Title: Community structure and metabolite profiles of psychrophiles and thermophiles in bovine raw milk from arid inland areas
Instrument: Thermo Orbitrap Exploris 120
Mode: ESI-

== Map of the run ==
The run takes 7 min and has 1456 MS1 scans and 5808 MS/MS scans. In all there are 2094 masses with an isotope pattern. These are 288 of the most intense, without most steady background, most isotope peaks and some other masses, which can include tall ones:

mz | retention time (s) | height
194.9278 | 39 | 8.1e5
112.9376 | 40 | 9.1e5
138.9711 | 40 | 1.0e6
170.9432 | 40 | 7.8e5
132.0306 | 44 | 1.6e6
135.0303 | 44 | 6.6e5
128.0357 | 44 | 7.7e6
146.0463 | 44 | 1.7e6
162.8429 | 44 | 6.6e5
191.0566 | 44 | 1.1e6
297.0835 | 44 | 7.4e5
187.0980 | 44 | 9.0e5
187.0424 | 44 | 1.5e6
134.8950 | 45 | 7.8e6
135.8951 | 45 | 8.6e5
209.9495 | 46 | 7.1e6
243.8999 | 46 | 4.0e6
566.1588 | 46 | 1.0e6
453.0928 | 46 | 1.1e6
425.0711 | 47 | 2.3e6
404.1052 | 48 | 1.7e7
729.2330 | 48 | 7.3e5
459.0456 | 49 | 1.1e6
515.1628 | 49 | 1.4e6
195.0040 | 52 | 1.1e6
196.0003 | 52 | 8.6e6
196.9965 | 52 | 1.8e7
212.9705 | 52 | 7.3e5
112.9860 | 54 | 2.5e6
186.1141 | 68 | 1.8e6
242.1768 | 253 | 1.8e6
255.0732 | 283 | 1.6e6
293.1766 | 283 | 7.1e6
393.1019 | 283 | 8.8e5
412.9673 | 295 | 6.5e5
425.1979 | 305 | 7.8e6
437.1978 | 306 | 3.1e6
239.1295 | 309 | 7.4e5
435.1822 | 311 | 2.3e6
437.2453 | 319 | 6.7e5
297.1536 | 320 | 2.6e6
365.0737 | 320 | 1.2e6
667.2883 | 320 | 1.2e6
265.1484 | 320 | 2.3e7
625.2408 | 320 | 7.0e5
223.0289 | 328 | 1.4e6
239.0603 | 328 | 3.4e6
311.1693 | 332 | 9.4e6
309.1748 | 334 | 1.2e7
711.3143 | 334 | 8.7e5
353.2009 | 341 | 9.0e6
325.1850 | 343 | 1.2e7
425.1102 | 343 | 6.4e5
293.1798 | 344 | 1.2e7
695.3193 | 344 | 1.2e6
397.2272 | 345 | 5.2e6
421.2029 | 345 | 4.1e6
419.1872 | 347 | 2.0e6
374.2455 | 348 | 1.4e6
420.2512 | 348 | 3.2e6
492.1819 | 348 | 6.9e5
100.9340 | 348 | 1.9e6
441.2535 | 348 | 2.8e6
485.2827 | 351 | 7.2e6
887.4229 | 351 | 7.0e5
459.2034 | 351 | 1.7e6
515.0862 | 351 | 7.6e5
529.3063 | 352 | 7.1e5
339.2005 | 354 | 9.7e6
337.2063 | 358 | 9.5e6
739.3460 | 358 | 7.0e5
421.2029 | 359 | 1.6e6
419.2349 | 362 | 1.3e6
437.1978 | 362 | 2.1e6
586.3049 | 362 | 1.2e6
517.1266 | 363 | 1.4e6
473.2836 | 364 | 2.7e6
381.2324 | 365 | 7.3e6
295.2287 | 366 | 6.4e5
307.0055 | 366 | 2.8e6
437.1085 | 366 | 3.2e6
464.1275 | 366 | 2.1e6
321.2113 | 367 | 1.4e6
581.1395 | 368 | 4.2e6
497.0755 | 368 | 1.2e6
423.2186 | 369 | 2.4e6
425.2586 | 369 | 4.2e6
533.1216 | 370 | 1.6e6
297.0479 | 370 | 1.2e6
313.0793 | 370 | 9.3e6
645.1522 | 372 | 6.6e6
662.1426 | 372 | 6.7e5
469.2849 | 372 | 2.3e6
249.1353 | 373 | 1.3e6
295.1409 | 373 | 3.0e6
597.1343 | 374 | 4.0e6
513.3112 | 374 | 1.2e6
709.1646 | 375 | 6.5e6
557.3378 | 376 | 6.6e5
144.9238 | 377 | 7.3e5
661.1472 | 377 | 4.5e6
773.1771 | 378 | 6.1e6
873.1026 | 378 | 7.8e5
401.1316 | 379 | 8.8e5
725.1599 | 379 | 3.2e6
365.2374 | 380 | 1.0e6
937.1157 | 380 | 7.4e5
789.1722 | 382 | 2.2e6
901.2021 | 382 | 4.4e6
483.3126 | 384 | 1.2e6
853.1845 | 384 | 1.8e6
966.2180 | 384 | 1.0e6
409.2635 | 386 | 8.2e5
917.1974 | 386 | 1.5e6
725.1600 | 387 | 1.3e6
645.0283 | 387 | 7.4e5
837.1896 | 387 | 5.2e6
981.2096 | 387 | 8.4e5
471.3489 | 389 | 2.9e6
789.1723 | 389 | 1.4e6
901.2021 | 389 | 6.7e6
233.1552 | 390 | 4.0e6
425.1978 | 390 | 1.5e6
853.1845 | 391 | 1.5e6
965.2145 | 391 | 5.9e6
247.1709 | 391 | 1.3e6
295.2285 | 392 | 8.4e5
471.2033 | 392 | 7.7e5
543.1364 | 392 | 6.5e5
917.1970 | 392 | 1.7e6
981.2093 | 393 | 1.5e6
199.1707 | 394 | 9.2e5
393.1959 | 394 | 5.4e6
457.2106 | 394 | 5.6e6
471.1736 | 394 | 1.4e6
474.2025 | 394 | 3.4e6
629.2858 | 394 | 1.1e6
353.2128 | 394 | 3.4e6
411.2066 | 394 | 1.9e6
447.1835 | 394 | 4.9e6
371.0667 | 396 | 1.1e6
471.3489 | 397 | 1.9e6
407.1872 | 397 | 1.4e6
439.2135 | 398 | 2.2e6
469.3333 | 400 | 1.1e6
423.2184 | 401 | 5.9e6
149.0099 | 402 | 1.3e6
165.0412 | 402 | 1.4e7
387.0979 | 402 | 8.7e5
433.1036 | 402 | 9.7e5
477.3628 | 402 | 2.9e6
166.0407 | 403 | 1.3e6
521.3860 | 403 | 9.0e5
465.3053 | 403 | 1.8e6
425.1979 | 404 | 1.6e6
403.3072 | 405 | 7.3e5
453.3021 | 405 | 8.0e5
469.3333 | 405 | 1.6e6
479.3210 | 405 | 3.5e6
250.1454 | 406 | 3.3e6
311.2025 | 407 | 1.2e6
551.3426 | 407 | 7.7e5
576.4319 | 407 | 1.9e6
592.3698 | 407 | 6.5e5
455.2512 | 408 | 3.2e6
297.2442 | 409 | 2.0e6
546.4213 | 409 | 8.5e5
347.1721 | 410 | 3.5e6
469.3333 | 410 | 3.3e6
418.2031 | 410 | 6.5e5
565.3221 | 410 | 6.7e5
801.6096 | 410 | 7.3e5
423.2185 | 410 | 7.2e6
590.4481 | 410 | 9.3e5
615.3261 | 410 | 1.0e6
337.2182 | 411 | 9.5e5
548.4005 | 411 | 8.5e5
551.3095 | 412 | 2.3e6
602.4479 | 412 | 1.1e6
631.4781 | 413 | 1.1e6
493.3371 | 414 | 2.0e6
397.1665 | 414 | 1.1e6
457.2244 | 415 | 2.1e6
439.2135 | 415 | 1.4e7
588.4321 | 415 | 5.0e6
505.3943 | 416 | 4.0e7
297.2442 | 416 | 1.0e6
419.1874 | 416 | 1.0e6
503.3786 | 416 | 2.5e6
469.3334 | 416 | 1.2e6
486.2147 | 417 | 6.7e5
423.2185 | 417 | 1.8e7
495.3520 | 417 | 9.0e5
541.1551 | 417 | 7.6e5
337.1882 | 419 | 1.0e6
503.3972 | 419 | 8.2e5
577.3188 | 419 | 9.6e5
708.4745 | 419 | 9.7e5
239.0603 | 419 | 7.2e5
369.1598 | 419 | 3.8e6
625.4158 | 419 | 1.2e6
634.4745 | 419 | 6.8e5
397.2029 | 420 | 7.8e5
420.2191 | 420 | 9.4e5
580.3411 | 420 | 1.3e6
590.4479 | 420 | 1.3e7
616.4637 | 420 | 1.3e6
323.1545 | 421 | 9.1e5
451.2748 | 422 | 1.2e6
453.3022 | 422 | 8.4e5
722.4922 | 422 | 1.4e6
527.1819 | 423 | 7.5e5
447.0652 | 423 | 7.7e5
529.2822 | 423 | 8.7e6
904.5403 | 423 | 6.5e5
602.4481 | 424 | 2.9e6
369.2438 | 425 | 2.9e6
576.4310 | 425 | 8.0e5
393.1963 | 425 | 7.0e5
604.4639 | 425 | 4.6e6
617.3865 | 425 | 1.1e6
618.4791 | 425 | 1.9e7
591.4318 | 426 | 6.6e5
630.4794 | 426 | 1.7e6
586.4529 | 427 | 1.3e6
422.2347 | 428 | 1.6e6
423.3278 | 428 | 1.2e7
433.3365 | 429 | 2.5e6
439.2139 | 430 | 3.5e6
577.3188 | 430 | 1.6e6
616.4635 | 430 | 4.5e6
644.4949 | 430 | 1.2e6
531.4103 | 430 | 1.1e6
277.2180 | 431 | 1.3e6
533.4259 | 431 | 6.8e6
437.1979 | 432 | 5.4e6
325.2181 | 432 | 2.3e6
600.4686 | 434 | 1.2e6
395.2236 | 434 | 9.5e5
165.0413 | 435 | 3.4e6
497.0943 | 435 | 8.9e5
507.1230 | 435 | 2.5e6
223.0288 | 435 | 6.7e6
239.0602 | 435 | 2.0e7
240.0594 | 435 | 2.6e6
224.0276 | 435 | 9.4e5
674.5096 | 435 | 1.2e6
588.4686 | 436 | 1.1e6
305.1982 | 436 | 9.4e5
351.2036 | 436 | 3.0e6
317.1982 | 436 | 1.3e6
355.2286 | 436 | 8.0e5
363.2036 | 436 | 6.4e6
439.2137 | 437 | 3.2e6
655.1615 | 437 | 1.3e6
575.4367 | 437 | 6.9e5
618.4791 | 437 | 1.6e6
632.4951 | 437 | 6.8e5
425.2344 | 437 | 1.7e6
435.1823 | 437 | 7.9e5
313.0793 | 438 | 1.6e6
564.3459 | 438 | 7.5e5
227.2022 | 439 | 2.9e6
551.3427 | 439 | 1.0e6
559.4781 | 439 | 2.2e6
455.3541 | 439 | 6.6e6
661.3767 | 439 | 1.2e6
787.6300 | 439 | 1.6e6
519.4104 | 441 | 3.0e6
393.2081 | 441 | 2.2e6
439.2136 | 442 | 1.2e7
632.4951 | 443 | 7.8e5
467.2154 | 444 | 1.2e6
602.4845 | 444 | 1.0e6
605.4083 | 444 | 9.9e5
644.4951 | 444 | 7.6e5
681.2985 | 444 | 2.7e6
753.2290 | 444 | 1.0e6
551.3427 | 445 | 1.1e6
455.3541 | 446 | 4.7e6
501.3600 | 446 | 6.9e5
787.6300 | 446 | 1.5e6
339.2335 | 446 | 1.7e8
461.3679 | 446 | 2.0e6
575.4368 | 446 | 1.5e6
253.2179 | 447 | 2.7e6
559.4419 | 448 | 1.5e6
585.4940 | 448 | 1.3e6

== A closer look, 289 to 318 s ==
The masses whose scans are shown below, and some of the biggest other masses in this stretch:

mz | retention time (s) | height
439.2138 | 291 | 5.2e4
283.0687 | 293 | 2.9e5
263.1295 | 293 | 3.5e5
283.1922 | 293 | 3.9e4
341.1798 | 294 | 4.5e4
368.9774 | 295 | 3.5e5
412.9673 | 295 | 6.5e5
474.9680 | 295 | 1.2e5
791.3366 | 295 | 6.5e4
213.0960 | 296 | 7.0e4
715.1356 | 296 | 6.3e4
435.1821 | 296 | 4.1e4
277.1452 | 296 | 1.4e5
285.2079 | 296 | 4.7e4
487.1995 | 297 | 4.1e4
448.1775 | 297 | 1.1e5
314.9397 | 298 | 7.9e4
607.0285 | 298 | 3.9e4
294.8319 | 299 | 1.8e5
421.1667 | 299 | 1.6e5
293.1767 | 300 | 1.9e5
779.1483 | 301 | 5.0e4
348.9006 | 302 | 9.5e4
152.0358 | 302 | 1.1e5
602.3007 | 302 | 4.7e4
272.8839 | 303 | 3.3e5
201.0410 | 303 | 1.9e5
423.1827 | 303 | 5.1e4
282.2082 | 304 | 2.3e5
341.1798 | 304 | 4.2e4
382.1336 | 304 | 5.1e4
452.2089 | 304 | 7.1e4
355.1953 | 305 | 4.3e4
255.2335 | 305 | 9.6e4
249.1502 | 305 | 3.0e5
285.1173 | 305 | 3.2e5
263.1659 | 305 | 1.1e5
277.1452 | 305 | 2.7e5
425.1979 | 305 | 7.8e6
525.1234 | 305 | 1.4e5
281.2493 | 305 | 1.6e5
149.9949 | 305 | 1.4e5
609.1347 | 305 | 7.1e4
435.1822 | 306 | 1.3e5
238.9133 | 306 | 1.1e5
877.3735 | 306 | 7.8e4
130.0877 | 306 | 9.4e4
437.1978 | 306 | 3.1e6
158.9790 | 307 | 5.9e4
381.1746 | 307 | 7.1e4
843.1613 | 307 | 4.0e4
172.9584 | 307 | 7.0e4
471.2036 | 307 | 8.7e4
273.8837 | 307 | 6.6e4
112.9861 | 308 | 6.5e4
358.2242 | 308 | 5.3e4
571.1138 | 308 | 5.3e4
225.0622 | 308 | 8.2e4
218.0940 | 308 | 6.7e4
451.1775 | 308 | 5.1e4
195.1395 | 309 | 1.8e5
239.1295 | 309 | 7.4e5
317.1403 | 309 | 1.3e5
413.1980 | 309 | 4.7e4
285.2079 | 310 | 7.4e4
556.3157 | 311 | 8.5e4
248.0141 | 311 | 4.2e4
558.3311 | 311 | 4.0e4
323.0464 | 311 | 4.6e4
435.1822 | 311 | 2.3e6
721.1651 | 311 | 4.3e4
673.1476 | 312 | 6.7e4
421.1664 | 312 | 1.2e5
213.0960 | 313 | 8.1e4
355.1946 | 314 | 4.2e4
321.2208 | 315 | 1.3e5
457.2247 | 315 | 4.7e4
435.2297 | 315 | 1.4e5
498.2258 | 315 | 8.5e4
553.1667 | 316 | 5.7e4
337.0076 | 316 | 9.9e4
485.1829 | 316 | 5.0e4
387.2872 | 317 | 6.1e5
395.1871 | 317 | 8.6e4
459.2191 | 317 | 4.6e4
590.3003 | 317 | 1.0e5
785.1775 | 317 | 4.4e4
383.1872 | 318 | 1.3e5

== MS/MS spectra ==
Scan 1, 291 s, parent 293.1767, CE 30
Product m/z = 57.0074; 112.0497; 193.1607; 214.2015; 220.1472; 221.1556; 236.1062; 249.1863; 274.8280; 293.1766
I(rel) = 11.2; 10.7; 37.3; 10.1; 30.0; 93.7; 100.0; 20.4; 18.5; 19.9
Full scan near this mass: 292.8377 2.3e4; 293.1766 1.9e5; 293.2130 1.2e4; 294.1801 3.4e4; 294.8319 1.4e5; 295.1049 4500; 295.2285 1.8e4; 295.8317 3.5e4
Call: The ion is best explained as C17H25O4-.
Peak formulas, by exact mass:
  193.1607: C13H21O-
  220.1472: C14H20O2-•
  221.1556: C14H21O2- (loss of C3H4O2)
  236.1062: C13H16O4-•
  249.1863: C16H25O2- (loss of CO2)
  293.1766: C17H25O4- precursor

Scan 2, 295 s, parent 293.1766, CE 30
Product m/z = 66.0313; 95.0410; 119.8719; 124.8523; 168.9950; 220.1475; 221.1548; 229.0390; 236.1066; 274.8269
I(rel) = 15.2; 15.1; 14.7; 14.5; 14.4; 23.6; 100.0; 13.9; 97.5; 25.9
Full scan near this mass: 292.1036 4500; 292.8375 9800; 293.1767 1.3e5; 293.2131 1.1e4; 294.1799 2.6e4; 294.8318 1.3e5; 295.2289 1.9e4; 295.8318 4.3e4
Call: Composition C17H25O4-; not identified further. (p = 0.98).
Peak formulas, by exact mass:
  220.1475: C14H20O2-•
  221.1548: C14H21O2- (loss of C3H4O2)
  236.1066: C13H16O4-•

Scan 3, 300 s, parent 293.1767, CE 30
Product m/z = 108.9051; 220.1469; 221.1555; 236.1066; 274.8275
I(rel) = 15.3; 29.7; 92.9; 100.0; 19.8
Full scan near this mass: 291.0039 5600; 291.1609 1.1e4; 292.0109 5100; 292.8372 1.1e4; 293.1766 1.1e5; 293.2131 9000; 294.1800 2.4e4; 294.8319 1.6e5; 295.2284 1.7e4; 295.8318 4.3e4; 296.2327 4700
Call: Composition C17H25O4-; not identified further. (p = 1.00).
Peak formulas, by exact mass:
  220.1469: C14H20O2-•
  221.1555: C14H21O2- (loss of C3H4O2)
  236.1066: C13H16O4-•

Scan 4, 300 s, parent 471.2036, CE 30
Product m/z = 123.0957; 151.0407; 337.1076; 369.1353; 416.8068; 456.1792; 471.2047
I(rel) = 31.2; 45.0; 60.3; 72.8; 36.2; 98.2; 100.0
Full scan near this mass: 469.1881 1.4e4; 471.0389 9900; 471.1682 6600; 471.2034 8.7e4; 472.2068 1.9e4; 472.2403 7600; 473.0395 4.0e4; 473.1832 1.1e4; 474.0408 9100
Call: Tentative composition C26H31O8-. (p = 0.52).
Peak formulas, by exact mass:
  151.0407: C8H7O3-
  337.1076: C20H17O5-
  369.1353: C21H21O6-
  456.1792: C25H28O8-•
  471.2047: C26H31O8- precursor

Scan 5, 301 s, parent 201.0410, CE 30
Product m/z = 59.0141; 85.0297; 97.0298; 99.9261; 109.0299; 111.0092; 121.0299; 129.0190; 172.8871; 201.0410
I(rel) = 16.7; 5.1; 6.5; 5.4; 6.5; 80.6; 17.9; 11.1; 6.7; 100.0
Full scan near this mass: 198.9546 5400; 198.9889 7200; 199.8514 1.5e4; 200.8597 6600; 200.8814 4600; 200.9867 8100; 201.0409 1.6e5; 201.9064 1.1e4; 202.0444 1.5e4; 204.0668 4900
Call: Composition C8H9O6-; not identified further. (p = 1.00).
Peak formulas, by exact mass:
  59.0141: C2H3O2-
  85.0297: C4H5O2-
  97.0298: C5H5O2-
  109.0299: C6H5O2- (loss of C2H4O4)
  111.0092: C5H3O3- (loss of C3H6O3)
  121.0299: C7H5O2- (loss of CH4O4)
  129.0190: C5H5O4- (loss of C3H4O2)
  201.0410: C8H9O6- precursor

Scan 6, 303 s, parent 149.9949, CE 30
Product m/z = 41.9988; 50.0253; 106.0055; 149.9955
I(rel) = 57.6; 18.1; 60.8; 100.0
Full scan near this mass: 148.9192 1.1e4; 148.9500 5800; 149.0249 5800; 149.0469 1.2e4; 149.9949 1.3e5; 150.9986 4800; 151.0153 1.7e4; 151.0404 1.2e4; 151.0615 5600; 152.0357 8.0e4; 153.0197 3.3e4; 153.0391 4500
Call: Tentative composition C5N3O3-.

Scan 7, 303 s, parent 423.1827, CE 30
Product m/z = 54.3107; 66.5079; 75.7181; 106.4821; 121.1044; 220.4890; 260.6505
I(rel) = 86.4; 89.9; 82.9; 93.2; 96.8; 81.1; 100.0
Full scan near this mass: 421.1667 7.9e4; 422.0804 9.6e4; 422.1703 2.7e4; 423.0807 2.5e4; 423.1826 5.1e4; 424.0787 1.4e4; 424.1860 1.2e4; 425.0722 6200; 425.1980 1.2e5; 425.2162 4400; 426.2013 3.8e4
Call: Tentative composition C25H27O6-. This ion alone may not settle the call. Much of the strong signal is not assigned to this ion.

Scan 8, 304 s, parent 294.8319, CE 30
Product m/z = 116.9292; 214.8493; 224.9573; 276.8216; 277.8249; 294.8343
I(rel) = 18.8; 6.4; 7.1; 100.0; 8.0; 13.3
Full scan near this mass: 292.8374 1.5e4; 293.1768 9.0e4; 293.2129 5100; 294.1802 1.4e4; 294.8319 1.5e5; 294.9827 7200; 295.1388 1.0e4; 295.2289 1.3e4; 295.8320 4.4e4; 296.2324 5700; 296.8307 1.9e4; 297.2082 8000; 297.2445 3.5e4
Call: Reads as inorganic or metal-containing ion. (p = 0.80)

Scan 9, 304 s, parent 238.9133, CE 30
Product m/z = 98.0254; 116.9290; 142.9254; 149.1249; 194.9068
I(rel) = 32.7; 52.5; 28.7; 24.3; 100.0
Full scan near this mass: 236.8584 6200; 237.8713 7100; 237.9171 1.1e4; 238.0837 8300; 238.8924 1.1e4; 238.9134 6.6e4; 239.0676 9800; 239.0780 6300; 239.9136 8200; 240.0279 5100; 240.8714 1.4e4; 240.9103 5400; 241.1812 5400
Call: Reads as inorganic or metal-containing ion. A better scan would help confirm this. (p = 0.78)

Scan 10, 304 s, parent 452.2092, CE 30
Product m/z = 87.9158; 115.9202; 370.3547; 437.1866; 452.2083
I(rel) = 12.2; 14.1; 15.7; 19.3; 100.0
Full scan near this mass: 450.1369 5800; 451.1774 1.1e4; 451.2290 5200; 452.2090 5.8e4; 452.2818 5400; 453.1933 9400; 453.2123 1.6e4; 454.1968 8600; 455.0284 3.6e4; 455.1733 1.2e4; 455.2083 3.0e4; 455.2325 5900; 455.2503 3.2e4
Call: Tentative composition C26H30NO6-.

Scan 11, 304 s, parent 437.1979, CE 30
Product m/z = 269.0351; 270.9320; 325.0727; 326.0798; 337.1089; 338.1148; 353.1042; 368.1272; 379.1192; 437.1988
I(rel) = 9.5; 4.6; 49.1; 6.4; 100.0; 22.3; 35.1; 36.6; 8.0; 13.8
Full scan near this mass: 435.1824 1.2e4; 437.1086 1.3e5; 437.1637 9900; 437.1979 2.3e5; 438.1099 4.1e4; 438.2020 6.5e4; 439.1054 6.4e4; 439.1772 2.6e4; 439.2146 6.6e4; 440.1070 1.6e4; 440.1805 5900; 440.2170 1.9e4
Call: Likely formula C26H30O6 ([M-H]-, ion C26H29O6-). (p = 0.98).
Peak formulas, by exact mass:
  325.0727: C18H13O6-
  337.1089: C20H17O5-
  353.1042: C20H17O6- (loss of C6H12)
  368.1272: C21H20O6-•
  379.1192: C22H19O6- (loss of C4H10)
  437.1988: C26H29O6- precursor
Ranked candidates for C26H30O6 [M-H]-:
  COC1Oc2ccc(CC=C(C)C)c(O)c2C(=O)c2c(O)cc(C)c(OCC=C(C)C)c21 (0.21)
  none of these (0.79)

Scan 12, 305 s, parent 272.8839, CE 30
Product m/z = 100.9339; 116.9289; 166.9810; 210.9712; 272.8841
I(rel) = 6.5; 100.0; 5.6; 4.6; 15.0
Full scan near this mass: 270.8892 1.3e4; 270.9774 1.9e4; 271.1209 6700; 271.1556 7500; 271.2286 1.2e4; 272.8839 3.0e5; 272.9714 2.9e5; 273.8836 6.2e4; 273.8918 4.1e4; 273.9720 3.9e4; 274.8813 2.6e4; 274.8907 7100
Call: Reads as inorganic or metal-containing ion. (p = 0.65) The spectrum may be mixed.

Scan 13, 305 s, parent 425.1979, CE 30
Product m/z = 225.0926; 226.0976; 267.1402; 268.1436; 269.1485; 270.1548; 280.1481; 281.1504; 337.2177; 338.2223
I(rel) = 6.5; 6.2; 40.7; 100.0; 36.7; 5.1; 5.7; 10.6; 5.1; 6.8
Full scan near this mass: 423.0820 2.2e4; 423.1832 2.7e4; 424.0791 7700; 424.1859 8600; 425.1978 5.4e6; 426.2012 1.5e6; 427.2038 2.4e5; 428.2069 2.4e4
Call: Tentative composition C25H29O6-. A better scan would help confirm this. Much of the strong signal is not assigned to this ion.

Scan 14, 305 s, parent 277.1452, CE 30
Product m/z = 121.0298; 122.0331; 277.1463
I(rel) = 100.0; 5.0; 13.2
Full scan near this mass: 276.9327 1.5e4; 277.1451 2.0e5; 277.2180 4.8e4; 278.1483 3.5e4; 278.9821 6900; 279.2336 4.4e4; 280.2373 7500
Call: Likely formula C16H22O4 ([M-H]-, ion C16H21O4-). (p = 0.78).
Peak formulas, by exact mass:
  121.0298: C7H5O2-
  277.1463: C16H21O4- precursor

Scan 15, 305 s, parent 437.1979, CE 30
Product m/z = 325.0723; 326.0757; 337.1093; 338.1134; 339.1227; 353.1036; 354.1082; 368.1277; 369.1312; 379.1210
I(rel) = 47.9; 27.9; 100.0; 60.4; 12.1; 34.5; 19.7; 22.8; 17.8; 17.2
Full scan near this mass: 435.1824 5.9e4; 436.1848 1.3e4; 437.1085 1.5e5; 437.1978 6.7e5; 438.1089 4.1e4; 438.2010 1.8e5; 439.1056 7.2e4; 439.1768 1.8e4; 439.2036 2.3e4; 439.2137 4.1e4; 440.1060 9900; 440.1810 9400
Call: Likely formula C26H30O6 ([M-H]-, ion C26H29O6-). (p = 0.96).
Peak formulas, by exact mass:
  325.0723: C18H13O6-
  337.1093: C20H17O5-
  353.1036: C20H17O6- (loss of C6H12)
  368.1277: C21H20O6-•
  379.1210: C22H19O6- (loss of C4H10)
Ranked candidates for C26H30O6 [M-H]-:
  COC1Oc2ccc(CC=C(C)C)c(O)c2C(=O)c2c(O)cc(C)c(OCC=C(C)C)c21 (0.21)
  none of these (0.79)

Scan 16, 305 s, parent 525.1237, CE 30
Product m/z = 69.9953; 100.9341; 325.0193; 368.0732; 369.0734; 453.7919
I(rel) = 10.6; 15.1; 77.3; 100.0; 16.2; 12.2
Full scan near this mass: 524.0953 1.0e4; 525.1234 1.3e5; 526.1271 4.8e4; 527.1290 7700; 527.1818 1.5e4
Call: Tentative composition C27H23O11-. The selected precursor is its M+2 isotope peak.

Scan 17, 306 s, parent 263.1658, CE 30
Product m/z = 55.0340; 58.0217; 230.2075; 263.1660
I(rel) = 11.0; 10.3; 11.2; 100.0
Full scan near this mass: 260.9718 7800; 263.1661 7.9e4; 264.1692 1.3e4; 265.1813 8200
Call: Composition C16H23O3-; not identified further. A better scan would help confirm this.

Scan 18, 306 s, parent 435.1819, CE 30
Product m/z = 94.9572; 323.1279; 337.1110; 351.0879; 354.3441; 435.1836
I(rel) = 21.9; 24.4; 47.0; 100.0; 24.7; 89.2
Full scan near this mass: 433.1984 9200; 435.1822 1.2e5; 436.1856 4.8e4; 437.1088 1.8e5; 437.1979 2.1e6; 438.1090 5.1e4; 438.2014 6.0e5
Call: Likely formula C26H28O6 ([M-H]-, ion C26H27O6-).

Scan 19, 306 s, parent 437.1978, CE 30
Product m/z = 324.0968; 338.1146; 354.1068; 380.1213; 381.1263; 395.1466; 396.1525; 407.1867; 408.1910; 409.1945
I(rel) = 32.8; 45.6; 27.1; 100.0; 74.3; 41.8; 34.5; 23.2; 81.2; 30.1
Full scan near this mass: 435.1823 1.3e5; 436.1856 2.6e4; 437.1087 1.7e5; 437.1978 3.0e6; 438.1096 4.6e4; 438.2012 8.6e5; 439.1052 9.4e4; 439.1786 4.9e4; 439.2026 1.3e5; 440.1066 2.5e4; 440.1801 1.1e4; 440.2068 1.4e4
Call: Composition C26H29O6-; not identified further. A better scan would help confirm this. Much of the strong signal is not assigned to this ion.

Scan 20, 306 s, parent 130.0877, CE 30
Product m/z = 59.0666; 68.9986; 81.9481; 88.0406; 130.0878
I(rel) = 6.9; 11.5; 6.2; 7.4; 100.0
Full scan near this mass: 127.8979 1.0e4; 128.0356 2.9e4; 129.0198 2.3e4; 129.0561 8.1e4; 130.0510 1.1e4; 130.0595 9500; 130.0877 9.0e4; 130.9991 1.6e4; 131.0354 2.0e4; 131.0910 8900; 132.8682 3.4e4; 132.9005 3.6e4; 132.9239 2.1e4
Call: Likely formula C6H13NO2 ([M-H]-, ion C6H12NO2-). (p = 0.87).
Peak formulas, by exact mass:
  68.9986: C3HO2-
  88.0406: C3H6NO2- (loss of C3H6)
  130.0878: C6H12NO2- precursor
Ranked candidates for C6H13NO2 [M-H]-:
  2-[methyl(propan-2-yl)amino]acetic acid, CC(C)N(C)CC(=O)O (0.10)
  2-(propylamino)propanoic acid, CCCNC(C)C(=O)O (0.03)
  none of these (0.87)

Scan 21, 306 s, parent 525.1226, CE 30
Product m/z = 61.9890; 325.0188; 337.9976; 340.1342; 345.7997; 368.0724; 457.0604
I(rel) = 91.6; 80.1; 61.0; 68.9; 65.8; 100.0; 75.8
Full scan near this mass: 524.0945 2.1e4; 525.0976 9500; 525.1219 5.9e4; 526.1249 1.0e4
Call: Tentative composition C27H23O11-. The selected precursor is its M+2 isotope peak.

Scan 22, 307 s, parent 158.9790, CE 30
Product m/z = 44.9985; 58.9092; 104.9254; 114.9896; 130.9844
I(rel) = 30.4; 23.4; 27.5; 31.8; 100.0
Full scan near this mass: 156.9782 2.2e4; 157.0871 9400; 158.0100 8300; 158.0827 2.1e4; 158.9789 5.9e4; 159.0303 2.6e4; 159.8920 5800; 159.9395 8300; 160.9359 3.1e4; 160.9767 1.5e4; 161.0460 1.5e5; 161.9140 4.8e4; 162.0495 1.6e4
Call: Reads as inorganic or metal-containing ion. (p = 0.65)

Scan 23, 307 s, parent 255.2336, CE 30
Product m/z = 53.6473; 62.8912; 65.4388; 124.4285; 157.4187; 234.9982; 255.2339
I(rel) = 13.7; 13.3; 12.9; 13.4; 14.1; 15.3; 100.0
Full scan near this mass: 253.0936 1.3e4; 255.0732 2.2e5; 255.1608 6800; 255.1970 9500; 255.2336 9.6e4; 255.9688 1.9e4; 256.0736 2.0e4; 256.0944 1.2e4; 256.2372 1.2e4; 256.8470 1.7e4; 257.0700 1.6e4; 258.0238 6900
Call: Composition C16H31O2-; not identified further. A better scan would help confirm this. The spectrum may be mixed.

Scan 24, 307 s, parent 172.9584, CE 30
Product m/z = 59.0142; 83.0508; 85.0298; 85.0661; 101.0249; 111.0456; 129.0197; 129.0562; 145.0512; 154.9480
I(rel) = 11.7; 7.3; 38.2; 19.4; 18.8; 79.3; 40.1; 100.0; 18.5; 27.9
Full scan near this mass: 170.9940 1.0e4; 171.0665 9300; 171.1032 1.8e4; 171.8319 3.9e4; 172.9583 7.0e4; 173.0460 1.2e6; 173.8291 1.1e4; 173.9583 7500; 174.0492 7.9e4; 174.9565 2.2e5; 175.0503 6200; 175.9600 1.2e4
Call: No formula scored well. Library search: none. The spectrum may be mixed.

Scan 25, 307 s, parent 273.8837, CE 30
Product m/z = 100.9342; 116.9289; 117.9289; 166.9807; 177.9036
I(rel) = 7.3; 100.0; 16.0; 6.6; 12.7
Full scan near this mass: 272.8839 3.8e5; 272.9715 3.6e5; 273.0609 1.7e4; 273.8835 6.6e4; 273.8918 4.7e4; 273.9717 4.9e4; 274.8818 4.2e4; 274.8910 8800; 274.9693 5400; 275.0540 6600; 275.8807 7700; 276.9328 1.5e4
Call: Reads as inorganic or metal-containing ion. (p = 0.80) The spectrum may be mixed.

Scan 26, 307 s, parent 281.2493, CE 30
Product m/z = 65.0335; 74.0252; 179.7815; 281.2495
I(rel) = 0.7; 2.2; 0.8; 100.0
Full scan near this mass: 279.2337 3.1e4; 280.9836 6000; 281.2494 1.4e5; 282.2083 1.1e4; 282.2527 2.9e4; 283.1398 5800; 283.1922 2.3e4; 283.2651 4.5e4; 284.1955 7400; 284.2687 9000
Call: Composition C18H33O2-; not identified further. Possibly formed in the source.

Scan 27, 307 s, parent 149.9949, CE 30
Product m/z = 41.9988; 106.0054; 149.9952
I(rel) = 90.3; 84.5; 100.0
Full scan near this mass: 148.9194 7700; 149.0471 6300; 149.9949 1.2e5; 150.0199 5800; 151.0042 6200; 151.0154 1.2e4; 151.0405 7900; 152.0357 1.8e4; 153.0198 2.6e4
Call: Likely formula C5HN3O3 ([M-H]-, ion C5N3O3-).

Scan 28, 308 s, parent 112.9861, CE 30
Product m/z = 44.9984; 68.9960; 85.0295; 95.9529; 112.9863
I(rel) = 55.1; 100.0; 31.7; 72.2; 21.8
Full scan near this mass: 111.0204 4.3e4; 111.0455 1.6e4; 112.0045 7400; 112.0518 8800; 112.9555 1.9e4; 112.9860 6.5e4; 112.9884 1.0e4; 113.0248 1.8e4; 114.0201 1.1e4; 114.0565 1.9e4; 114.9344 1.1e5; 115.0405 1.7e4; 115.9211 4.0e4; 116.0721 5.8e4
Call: Tentatively Trifluoroacetic acid, O=C(O)C(F)(F)F (C2HF3O2, [M-H]-).

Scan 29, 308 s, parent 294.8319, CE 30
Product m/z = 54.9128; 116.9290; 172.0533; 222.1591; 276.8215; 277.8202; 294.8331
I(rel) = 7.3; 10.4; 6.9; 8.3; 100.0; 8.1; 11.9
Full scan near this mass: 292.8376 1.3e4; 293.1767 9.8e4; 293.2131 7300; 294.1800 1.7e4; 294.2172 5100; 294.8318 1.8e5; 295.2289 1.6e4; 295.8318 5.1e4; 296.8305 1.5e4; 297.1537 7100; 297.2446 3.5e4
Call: Reads as inorganic or metal-containing ion. (p = 0.80)

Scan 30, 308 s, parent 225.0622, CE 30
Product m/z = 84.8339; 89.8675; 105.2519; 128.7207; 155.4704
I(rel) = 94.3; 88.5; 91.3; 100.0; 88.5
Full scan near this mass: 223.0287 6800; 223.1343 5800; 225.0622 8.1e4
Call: Composition C7H13O8-; not identified further. A better scan would help confirm this. Much of the strong signal is not assigned to this ion.

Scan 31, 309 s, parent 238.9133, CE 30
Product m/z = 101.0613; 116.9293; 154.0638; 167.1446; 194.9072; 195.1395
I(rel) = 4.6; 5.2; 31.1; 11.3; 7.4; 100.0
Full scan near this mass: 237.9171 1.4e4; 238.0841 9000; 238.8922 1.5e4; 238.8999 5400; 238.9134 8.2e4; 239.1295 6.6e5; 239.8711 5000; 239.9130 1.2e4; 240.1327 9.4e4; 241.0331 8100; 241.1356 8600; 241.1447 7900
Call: Reads as inorganic or metal-containing ion. A better scan would help confirm this. (p = 0.78) The spectrum may be mixed.

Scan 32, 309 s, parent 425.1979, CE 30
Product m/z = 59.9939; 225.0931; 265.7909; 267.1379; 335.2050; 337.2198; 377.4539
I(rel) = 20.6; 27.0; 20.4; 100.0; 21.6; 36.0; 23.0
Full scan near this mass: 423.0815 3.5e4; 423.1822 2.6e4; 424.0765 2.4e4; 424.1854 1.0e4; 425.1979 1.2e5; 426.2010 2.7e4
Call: Tentative composition C25H29O6-.

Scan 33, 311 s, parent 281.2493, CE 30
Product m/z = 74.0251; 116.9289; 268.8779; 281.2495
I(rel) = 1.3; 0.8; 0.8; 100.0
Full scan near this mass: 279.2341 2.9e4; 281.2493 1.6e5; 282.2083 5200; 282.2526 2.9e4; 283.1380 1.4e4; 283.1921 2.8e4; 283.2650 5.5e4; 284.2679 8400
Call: Composition C18H33O2-; not identified further. Possibly formed in the source.

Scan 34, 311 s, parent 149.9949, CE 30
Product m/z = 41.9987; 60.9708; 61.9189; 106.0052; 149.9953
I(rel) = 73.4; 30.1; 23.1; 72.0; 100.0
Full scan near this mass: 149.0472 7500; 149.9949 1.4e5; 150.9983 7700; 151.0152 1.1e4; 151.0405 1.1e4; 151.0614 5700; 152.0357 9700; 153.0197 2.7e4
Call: Composition C5N3O3-; not identified further.

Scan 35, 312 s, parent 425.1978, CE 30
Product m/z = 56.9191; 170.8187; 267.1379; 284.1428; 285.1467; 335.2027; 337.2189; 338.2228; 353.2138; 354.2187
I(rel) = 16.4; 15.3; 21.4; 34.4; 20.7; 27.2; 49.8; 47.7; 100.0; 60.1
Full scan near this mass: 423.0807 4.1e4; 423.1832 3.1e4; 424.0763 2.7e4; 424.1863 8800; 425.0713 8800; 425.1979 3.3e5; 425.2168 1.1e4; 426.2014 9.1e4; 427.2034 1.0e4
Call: Tentative composition C25H29O6-. (p = 0.73).
Peak formulas, by exact mass:
  284.1428: C18H20O3-•
  335.2027: C23H27O2- (loss of C2H2O4)
  337.2189: C23H29O2- (loss of C2O4)
  353.2138: C23H29O3- (loss of C2O3)

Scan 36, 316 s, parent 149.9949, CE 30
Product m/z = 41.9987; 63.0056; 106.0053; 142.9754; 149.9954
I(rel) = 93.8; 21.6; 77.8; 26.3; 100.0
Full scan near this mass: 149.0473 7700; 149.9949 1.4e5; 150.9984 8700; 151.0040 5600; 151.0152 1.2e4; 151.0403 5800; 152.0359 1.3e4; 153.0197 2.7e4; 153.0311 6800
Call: Likely formula C5HN3O3 ([M-H]-, ion C5N3O3-).

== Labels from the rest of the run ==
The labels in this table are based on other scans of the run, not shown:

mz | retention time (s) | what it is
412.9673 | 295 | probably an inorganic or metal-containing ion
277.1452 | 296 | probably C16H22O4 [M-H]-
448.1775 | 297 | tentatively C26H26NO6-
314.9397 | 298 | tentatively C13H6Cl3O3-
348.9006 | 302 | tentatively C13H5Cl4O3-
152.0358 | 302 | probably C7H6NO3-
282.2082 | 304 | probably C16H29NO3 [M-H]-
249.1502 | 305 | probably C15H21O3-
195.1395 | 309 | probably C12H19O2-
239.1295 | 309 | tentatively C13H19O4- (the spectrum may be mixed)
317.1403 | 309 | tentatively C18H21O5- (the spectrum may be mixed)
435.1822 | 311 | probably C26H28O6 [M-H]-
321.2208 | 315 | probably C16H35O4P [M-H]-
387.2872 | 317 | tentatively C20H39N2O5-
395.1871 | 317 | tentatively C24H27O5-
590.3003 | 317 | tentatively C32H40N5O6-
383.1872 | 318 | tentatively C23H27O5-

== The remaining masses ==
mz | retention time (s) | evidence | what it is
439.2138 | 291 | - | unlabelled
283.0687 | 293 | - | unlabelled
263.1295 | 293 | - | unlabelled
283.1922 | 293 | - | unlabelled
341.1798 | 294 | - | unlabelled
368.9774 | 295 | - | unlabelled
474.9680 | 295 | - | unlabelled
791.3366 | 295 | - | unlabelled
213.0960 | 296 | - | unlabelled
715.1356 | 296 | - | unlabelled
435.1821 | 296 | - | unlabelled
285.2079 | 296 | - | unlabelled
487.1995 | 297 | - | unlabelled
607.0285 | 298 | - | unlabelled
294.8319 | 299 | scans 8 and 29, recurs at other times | probably an inorganic or metal-containing ion (perhaps background, or a peak's tail)
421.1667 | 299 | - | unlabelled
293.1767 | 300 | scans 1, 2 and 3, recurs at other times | C17H25O4- (perhaps background, or a peak's tail)
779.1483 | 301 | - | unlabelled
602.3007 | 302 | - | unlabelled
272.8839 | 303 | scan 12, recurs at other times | probably an inorganic or metal-containing ion (perhaps background, or a peak's tail)
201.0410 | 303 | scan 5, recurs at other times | C8H9O6- (perhaps background, or a peak's tail)
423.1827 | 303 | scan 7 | tentatively C25H27O6- (the spectrum may be mixed)
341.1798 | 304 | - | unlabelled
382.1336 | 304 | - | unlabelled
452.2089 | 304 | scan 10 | tentatively C26H30NO6-
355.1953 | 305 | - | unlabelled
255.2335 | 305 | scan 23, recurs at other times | probably C16H31O2- (the spectrum may be mixed) (perhaps background, or a peak's tail)
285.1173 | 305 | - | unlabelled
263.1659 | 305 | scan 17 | probably C16H23O3-
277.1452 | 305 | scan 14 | probably C16H22O4 [M-H]-
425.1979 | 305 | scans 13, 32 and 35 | tentatively C25H29O6- (the spectrum may be mixed)
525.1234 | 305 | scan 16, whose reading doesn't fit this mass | unlabelled
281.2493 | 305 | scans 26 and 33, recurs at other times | probably C18H33O2- (perhaps background, or a peak's tail)
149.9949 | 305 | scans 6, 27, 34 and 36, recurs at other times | probably C5HN3O3 [M-H]- (perhaps background, or a peak's tail)
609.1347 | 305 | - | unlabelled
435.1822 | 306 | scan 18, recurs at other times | probably C26H28O6 [M-H]- (perhaps background, or a peak's tail)
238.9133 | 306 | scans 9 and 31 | probably an inorganic or metal-containing ion
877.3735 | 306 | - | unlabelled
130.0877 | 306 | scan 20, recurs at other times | probably C6H13NO2 [M-H]- (perhaps background, or a peak's tail)
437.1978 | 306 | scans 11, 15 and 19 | probably C26H30O6 [M-H]-
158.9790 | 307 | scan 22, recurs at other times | probably an inorganic or metal-containing ion (perhaps background, or a peak's tail)
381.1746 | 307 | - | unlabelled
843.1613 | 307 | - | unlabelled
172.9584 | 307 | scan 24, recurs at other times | unlabelled (perhaps background, or a peak's tail)
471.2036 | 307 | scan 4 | tentatively C26H31O8-
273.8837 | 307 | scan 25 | probably an inorganic or metal-containing ion
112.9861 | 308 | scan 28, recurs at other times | tentatively Trifluoroacetic acid, C2HF3O2 [M-H]-, usually a lab contaminant (perhaps background, or a peak's tail)
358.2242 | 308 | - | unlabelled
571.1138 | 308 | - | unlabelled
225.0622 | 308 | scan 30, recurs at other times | probably C7H13O8- (the spectrum may be mixed) (perhaps background, or a peak's tail)
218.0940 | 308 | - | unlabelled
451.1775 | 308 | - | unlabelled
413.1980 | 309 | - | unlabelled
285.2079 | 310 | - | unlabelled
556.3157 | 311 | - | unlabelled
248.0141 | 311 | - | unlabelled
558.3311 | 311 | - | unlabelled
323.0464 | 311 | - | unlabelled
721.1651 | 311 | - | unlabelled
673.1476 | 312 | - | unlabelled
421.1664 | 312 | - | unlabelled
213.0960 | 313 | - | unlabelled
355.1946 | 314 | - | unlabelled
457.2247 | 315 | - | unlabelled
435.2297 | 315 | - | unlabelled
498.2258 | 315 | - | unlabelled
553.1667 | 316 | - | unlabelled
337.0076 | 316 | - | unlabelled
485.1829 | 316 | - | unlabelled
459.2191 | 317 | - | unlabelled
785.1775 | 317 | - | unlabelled